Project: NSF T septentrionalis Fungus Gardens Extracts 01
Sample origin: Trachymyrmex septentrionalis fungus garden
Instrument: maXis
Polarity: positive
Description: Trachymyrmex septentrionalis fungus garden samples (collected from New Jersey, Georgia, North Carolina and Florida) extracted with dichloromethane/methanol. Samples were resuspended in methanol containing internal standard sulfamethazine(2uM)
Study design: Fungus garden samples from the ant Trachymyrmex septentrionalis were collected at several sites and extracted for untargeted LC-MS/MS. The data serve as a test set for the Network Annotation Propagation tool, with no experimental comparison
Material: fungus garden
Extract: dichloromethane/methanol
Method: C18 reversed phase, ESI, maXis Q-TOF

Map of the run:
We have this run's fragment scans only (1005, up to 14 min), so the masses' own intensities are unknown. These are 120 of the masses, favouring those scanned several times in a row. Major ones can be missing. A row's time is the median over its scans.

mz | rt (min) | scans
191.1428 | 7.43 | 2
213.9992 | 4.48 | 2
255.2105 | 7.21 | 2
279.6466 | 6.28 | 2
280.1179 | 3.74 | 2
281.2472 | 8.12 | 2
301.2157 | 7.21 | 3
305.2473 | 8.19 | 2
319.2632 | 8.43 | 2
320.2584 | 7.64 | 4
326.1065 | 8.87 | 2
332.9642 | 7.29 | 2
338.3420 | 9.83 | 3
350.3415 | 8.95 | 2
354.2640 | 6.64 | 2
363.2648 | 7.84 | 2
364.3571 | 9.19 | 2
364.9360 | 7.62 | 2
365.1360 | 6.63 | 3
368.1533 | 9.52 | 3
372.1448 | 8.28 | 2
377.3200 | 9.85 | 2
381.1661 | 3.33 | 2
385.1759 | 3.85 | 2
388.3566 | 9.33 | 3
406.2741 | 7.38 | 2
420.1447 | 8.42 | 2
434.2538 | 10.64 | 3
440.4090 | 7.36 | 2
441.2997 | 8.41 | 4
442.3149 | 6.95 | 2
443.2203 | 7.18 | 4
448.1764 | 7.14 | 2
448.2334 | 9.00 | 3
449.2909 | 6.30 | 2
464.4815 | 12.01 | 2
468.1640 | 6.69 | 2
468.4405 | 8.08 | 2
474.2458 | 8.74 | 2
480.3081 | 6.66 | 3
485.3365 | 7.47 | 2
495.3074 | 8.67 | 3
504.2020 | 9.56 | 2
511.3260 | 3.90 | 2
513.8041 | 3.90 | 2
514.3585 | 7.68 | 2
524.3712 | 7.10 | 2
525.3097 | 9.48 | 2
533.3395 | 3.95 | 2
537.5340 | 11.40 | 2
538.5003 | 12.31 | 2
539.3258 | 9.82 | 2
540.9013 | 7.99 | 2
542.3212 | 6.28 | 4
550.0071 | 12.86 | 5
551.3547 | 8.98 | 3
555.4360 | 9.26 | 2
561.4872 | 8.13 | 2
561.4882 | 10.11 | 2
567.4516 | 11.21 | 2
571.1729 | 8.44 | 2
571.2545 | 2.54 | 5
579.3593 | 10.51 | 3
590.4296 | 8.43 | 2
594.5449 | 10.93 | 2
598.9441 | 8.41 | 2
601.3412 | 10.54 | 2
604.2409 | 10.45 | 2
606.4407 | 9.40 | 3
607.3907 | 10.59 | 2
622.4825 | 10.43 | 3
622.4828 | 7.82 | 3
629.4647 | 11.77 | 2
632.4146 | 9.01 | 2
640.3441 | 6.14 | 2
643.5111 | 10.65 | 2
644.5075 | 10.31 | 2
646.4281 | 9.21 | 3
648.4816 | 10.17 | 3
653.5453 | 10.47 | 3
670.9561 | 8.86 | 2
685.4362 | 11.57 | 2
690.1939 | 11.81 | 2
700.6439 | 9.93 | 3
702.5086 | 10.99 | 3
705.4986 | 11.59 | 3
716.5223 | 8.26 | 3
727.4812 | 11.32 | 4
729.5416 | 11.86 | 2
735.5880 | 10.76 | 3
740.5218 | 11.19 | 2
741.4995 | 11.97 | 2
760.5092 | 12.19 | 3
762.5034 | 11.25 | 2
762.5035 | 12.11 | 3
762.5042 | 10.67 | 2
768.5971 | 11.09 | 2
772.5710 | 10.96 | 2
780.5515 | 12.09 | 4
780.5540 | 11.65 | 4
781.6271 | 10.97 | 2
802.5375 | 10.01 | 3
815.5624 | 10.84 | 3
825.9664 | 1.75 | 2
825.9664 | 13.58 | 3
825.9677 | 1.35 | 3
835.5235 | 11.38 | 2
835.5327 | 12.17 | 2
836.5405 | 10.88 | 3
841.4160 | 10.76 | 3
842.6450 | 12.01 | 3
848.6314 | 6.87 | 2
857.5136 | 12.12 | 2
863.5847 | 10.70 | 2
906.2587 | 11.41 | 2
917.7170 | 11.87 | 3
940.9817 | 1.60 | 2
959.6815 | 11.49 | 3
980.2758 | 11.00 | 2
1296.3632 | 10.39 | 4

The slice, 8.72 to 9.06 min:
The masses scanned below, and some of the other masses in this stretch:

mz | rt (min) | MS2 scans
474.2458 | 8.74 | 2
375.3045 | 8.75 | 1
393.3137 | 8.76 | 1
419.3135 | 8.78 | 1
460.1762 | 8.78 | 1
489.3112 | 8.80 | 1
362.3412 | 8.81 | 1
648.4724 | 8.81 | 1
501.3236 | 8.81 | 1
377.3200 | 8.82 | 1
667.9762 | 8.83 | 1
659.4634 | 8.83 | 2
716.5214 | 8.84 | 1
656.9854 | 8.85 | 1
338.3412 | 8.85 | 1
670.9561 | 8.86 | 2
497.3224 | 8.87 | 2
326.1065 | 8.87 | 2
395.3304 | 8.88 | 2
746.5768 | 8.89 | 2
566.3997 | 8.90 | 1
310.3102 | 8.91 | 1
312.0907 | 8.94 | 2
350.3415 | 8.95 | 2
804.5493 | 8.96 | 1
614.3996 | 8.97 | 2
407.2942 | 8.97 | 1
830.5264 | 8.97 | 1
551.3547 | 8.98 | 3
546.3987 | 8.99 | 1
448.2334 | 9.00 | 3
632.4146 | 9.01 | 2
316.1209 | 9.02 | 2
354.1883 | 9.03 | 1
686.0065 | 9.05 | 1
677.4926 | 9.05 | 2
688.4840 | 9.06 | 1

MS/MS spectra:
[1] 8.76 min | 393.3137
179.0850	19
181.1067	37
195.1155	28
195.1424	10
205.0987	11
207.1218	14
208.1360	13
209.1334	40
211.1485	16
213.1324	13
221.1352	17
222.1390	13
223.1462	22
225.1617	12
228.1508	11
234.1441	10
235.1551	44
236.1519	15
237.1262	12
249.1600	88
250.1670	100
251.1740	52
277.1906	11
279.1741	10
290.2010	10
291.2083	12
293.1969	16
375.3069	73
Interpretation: Ion formula probably C28H41O+. This scan alone may not settle the call. Much of the strong signal is not assigned to this ion.

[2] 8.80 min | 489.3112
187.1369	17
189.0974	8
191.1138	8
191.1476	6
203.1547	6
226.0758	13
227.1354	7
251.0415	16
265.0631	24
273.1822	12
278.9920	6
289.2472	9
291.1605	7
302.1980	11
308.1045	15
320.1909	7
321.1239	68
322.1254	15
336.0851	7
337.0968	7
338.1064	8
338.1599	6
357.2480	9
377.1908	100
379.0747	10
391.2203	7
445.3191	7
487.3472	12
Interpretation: The ion is C29H46O4P+. This scan alone may not settle the call.

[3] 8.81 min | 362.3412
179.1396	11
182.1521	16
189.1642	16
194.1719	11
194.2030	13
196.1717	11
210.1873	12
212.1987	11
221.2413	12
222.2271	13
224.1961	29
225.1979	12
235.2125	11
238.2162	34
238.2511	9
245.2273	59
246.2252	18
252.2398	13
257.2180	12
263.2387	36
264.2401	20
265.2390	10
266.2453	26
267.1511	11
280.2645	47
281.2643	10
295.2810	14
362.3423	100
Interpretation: Ion C24H44NO+, likely [M+H]+ of C24H43NO; structure open.

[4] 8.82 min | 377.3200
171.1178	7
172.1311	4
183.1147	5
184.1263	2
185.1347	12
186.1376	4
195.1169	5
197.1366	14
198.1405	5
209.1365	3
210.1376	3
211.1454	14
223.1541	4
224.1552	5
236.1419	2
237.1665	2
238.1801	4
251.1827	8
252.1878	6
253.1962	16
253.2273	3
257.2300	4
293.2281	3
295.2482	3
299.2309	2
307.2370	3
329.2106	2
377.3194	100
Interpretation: Ion formula probably C28H41+.

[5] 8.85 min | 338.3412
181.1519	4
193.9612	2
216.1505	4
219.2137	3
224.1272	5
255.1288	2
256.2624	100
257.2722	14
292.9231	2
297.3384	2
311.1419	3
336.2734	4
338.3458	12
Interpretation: Ion C22H44NO+, likely [M+H]+ of C22H43NO; structure open. This scan alone may not settle the call. Estimated probability 0.87.
Structure candidates for C22H43NO [M+H]+, most likely first: 31% N-cyclohexylhexadecanamide, CCCCCCCCCCCCCCCC(=O)NC1CCCCC1 | 69% not listed
Peak assignments: 256.2624 C16H34NO+

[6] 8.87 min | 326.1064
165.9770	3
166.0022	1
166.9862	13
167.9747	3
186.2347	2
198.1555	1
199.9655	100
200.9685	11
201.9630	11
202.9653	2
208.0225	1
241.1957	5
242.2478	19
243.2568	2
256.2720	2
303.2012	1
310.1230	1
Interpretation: Ion formula probably C16H24NS3+. Estimated probability 0.53.
Peak assignments: 199.9655 C7H6NS3+ | 166.9862 C7H5NS2+•

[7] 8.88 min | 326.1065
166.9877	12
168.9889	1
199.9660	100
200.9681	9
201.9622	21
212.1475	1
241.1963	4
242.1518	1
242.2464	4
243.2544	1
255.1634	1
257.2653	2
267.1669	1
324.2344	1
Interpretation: Ion formula probably C16H24NS3+. Estimated probability 0.53.
Peak assignments: 199.9660 C7H6NS3+

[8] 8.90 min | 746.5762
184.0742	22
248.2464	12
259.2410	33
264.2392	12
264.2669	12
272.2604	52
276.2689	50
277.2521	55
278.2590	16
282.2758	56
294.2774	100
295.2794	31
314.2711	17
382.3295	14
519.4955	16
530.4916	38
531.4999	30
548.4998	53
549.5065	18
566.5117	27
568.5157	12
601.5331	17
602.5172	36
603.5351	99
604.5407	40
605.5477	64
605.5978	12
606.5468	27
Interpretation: The ion is C41H80NO10+.

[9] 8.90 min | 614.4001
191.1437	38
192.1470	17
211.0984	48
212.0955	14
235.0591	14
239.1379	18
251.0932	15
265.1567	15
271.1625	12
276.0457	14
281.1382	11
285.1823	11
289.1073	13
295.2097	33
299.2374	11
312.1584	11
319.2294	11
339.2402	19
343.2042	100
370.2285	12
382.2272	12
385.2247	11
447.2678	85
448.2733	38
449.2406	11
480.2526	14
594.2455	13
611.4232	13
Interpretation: Ion formula probably C43H52NO2+. This scan alone may not settle the call. Estimated probability 0.66.
Peak assignments: 447.2678 C33H35O+ | 382.2272 C28H30O+• | 370.2285 C27H30O+• | 343.2042 C25H27O+ | 319.2294 C23H29N+• | 299.2374 C21H31O+ | 251.0932 C16H13NO2+• | 211.0984 C14H13NO+• | 191.1437 C13H19O+

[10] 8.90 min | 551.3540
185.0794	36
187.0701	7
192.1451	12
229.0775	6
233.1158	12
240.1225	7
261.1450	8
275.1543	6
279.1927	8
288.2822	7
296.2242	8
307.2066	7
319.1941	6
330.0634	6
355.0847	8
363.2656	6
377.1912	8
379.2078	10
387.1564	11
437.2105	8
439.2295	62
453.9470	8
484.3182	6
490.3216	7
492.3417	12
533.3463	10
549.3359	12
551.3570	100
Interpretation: Ion formula probably C29H52NaO8+. This scan alone may not settle the call.

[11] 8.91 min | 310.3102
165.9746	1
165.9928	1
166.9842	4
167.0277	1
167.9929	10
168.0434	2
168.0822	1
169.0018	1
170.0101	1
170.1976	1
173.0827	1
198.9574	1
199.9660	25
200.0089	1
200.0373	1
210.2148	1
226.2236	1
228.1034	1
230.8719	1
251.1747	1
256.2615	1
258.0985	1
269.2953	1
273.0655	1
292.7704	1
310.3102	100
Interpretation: Ion formula probably C20H40NO+. This scan alone may not settle the call.

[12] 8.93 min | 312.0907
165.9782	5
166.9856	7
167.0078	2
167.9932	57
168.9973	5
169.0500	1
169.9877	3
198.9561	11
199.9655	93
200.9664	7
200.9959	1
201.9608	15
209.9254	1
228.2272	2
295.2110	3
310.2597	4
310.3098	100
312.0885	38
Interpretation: Ion C15H22NS3+, likely [M+H]+ of C15H21NS3; structure open. Estimated probability 0.82.
Structure candidates for C15H21NS3 [M+H]+, most likely first: 44% 2-(octyldisulfanyl)-1,3-benzothiazole, CCCCCCCCSSc1nc2ccccc2s1 | 7% 2-(2-ethylhexyldisulfanyl)-1,3-benzothiazole, CCCCC(CC)CSSc1nc2ccccc2s1 | 49% not listed
Peak assignments: 312.0885 precursor | 199.9655 C7H6NS3+ | 167.9932 C7H6NS2+ | 165.9782 C7H4NS2+

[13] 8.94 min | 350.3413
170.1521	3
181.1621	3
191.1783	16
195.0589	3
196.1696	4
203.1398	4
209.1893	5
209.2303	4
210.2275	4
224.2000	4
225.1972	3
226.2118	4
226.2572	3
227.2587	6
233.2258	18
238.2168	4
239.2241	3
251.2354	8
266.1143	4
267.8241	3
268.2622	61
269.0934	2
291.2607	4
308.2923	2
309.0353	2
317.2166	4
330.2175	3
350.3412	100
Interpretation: Ion formula probably C23H44NO+. Estimated probability 0.81.
Peak assignments: 350.3412 precursor | 268.2622 C17H34NO+ | 238.2168 C15H28NO+ | 233.2258 C17H29+ | 224.2000 C14H26NO+ | 209.1893 C14H25O+ | 196.1696 C12H22NO+ | 191.1783 C14H23+

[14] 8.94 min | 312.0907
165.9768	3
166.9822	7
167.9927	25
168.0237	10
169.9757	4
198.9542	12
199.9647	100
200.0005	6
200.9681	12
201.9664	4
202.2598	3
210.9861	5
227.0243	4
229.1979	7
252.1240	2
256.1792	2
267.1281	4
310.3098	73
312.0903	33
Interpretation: Ion C15H22NS3+, likely [M+H]+ of C15H21NS3; structure open. This scan alone may not settle the call. Estimated probability 0.87.
Structure candidates for C15H21NS3 [M+H]+, most likely first: 44% 2-(octyldisulfanyl)-1,3-benzothiazole, CCCCCCCCSSc1nc2ccccc2s1 | 3% 2-(2-ethylhexyldisulfanyl)-1,3-benzothiazole, CCCCC(CC)CSSc1nc2ccccc2s1 | 53% not listed
Peak assignments: 312.0903 precursor | 199.9647 C7H6NS3+ | 167.9927 C7H6NS2+

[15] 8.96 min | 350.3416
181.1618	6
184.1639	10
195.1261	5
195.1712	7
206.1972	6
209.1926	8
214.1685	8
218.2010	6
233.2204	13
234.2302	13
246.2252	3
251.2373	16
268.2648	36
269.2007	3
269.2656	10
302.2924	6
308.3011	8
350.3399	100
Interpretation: Ion formula probably C23H44NO+. This scan alone may not settle the call.

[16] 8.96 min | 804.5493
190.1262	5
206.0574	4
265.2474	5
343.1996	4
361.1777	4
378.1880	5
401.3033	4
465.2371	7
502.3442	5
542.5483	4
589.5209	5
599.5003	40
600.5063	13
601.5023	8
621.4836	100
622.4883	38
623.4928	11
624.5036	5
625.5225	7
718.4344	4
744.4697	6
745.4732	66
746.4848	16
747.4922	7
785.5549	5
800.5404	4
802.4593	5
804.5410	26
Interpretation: Tentatively the lipid PC 36:4 (C44H80NO8P, [M+Na]+). Estimated probability 0.53.
Peak assignments: 804.5410 precursor | 747.4922 C41H73NaO8P+ | 746.4848 C41H72NaO8P+• | 502.3442 C30H49NO3P+ | 465.2371 C23H39NaO6P+

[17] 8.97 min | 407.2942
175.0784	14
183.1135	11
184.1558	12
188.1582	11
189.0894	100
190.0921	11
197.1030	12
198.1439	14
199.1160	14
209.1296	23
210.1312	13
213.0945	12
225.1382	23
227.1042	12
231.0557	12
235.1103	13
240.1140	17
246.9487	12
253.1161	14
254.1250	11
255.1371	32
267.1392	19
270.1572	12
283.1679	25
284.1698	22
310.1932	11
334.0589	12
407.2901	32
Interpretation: Ion formula probably C28H39O2+. This scan alone may not settle the call. Much of the strong signal is not assigned to this ion.

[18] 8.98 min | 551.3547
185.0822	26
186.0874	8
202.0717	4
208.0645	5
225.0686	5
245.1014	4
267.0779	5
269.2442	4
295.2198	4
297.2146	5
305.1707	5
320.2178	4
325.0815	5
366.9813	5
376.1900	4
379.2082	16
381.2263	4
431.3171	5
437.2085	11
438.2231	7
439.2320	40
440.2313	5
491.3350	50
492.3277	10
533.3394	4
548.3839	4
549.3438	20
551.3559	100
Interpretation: Ion formula probably C29H52NaO8+. Estimated probability 0.67.
Peak assignments: 551.3559 precursor | 491.3350 C27H48NaO6+ | 439.2320 C21H36NaO8+ | 438.2231 C21H35NaO8+• | 431.3171 C27H43O4+ | 381.2263 C21H33O6+ | 379.2082 C19H32NaO6+ | 305.1707 C16H26NaO4+ | 245.1014 C11H17O6+

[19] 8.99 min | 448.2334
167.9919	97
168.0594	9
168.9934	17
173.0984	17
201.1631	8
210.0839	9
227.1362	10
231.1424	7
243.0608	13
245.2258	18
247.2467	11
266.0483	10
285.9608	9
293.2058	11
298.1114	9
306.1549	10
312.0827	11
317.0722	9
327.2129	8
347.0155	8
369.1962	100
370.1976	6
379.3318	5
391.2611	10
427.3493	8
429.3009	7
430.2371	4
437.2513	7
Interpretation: Ion formula probably C25H38NO2S2+. This scan alone may not settle the call. Much of the strong signal is not assigned to this ion.

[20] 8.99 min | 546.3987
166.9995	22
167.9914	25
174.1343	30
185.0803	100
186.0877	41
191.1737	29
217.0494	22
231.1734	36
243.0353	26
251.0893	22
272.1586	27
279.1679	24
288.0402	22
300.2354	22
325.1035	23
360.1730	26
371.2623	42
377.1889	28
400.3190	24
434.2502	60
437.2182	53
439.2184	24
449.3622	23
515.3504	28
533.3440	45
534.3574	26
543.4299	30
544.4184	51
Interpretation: Ion formula probably C29H56NO8+. Another ion of the same compound would help confirm this.

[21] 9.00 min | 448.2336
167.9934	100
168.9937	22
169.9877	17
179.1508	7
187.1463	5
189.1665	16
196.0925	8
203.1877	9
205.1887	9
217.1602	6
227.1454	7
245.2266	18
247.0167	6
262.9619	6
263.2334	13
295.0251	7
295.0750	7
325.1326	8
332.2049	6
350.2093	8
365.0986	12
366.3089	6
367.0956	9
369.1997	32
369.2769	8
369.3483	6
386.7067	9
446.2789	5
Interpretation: Ion C25H38NO2S2+, likely [M+H]+ of C25H37NO2S2; structure open. This scan alone may not settle the call. Estimated probability 0.73.
Structure candidates for C25H37NO2S2 [M+H]+, most likely first: 14% CCCCCCC(O)CC=CCCCCCCCC(=O)Sc1nc2ccccc2s1 (in silico) | 86% not listed
Peak assignments: 369.2769 C25H37O2+ | 332.2049 C20H30NOS+ | 245.2266 C18H29+ | 227.1454 C13H23OS+ | 189.1665 C11H25S+ | 167.9934 C7H6NS2+

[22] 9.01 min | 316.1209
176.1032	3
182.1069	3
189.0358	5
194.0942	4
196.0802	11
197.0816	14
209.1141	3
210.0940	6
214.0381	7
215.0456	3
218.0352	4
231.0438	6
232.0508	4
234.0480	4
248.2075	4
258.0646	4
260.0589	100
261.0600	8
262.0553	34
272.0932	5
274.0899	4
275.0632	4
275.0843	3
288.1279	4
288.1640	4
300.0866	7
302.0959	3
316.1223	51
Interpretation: [M+H]+ of C17H18ClN3O; best candidate, uncertain: Bumetrizole, Cc1cc(-n2nc3ccc(Cl)cc3n2)c(O)c(C(C)(C)C)c1. This scan alone may not settle the call. Estimated probability 0.58.
Structure candidates for C17H18ClN3O [M+H]+, most likely first: 58% Bumetrizole, Cc1cc(-n2nc3ccc(Cl)cc3n2)c(O)c(C(C)(C)C)c1 | 42% not listed
Peak assignments: 316.1223 precursor | 260.0589 C13H11ClN3O+

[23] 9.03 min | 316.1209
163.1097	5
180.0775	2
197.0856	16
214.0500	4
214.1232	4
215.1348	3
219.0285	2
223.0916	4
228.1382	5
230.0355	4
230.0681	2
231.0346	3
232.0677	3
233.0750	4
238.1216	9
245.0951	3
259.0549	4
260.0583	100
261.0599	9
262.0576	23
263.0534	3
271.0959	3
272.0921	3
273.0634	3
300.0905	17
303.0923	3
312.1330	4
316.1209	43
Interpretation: [M+H]+ of C17H18ClN3O, probably Bumetrizole, Cc1cc(-n2nc3ccc(Cl)cc3n2)c(O)c(C(C)(C)C)c1. Estimated probability 0.83.
Structure candidates for C17H18ClN3O [M+H]+, most likely first: 83% Bumetrizole, Cc1cc(-n2nc3ccc(Cl)cc3n2)c(O)c(C(C)(C)C)c1 | 17% not listed
Peak assignments: 316.1209 precursor | 300.0905 C16H15ClN3O+ | 260.0583 C13H11ClN3O+ | 238.1216 C16H16NO+ | 228.1382 C15H18NO+ | 214.1232 C14H16NO+

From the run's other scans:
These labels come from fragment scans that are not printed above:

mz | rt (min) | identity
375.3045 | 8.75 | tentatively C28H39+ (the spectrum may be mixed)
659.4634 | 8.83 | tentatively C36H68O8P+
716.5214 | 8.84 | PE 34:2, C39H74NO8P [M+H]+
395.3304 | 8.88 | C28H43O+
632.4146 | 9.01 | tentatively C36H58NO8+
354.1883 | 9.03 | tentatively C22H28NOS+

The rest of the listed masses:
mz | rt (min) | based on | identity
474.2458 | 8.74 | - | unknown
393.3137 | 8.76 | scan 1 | tentatively C28H41O+ (the spectrum may be mixed)
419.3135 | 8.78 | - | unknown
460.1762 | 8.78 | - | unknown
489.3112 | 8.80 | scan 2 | probably C29H46O4P+
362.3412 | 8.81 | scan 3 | probably C24H43NO [M+H]+
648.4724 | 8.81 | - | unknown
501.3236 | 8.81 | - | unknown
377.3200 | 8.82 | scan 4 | tentatively C28H41+
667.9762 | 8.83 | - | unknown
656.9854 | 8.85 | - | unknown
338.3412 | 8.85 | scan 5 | probably C22H43NO [M+H]+
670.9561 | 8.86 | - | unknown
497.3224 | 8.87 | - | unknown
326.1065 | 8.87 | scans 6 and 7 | tentatively C16H24NS3+
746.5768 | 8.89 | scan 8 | probably C41H80NO10+
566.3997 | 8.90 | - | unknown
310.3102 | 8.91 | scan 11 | tentatively C20H40NO+
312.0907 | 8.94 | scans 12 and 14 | probably C15H21NS3 [M+H]+
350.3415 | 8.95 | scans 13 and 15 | tentatively C23H44NO+
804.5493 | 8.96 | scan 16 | tentatively PC 36:4, C44H80NO8P [M+Na]+
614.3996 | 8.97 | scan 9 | tentatively C43H52NO2+
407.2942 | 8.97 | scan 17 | tentatively C28H39O2+ (the spectrum may be mixed)
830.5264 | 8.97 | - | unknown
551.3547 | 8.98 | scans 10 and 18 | tentatively C29H52NaO8+
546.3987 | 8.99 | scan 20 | tentatively C29H56NO8+
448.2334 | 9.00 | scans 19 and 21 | probably C25H37NO2S2 [M+H]+
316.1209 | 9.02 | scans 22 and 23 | likely Bumetrizole, C17H18ClN3O [M+H]+, usually a lab contaminant
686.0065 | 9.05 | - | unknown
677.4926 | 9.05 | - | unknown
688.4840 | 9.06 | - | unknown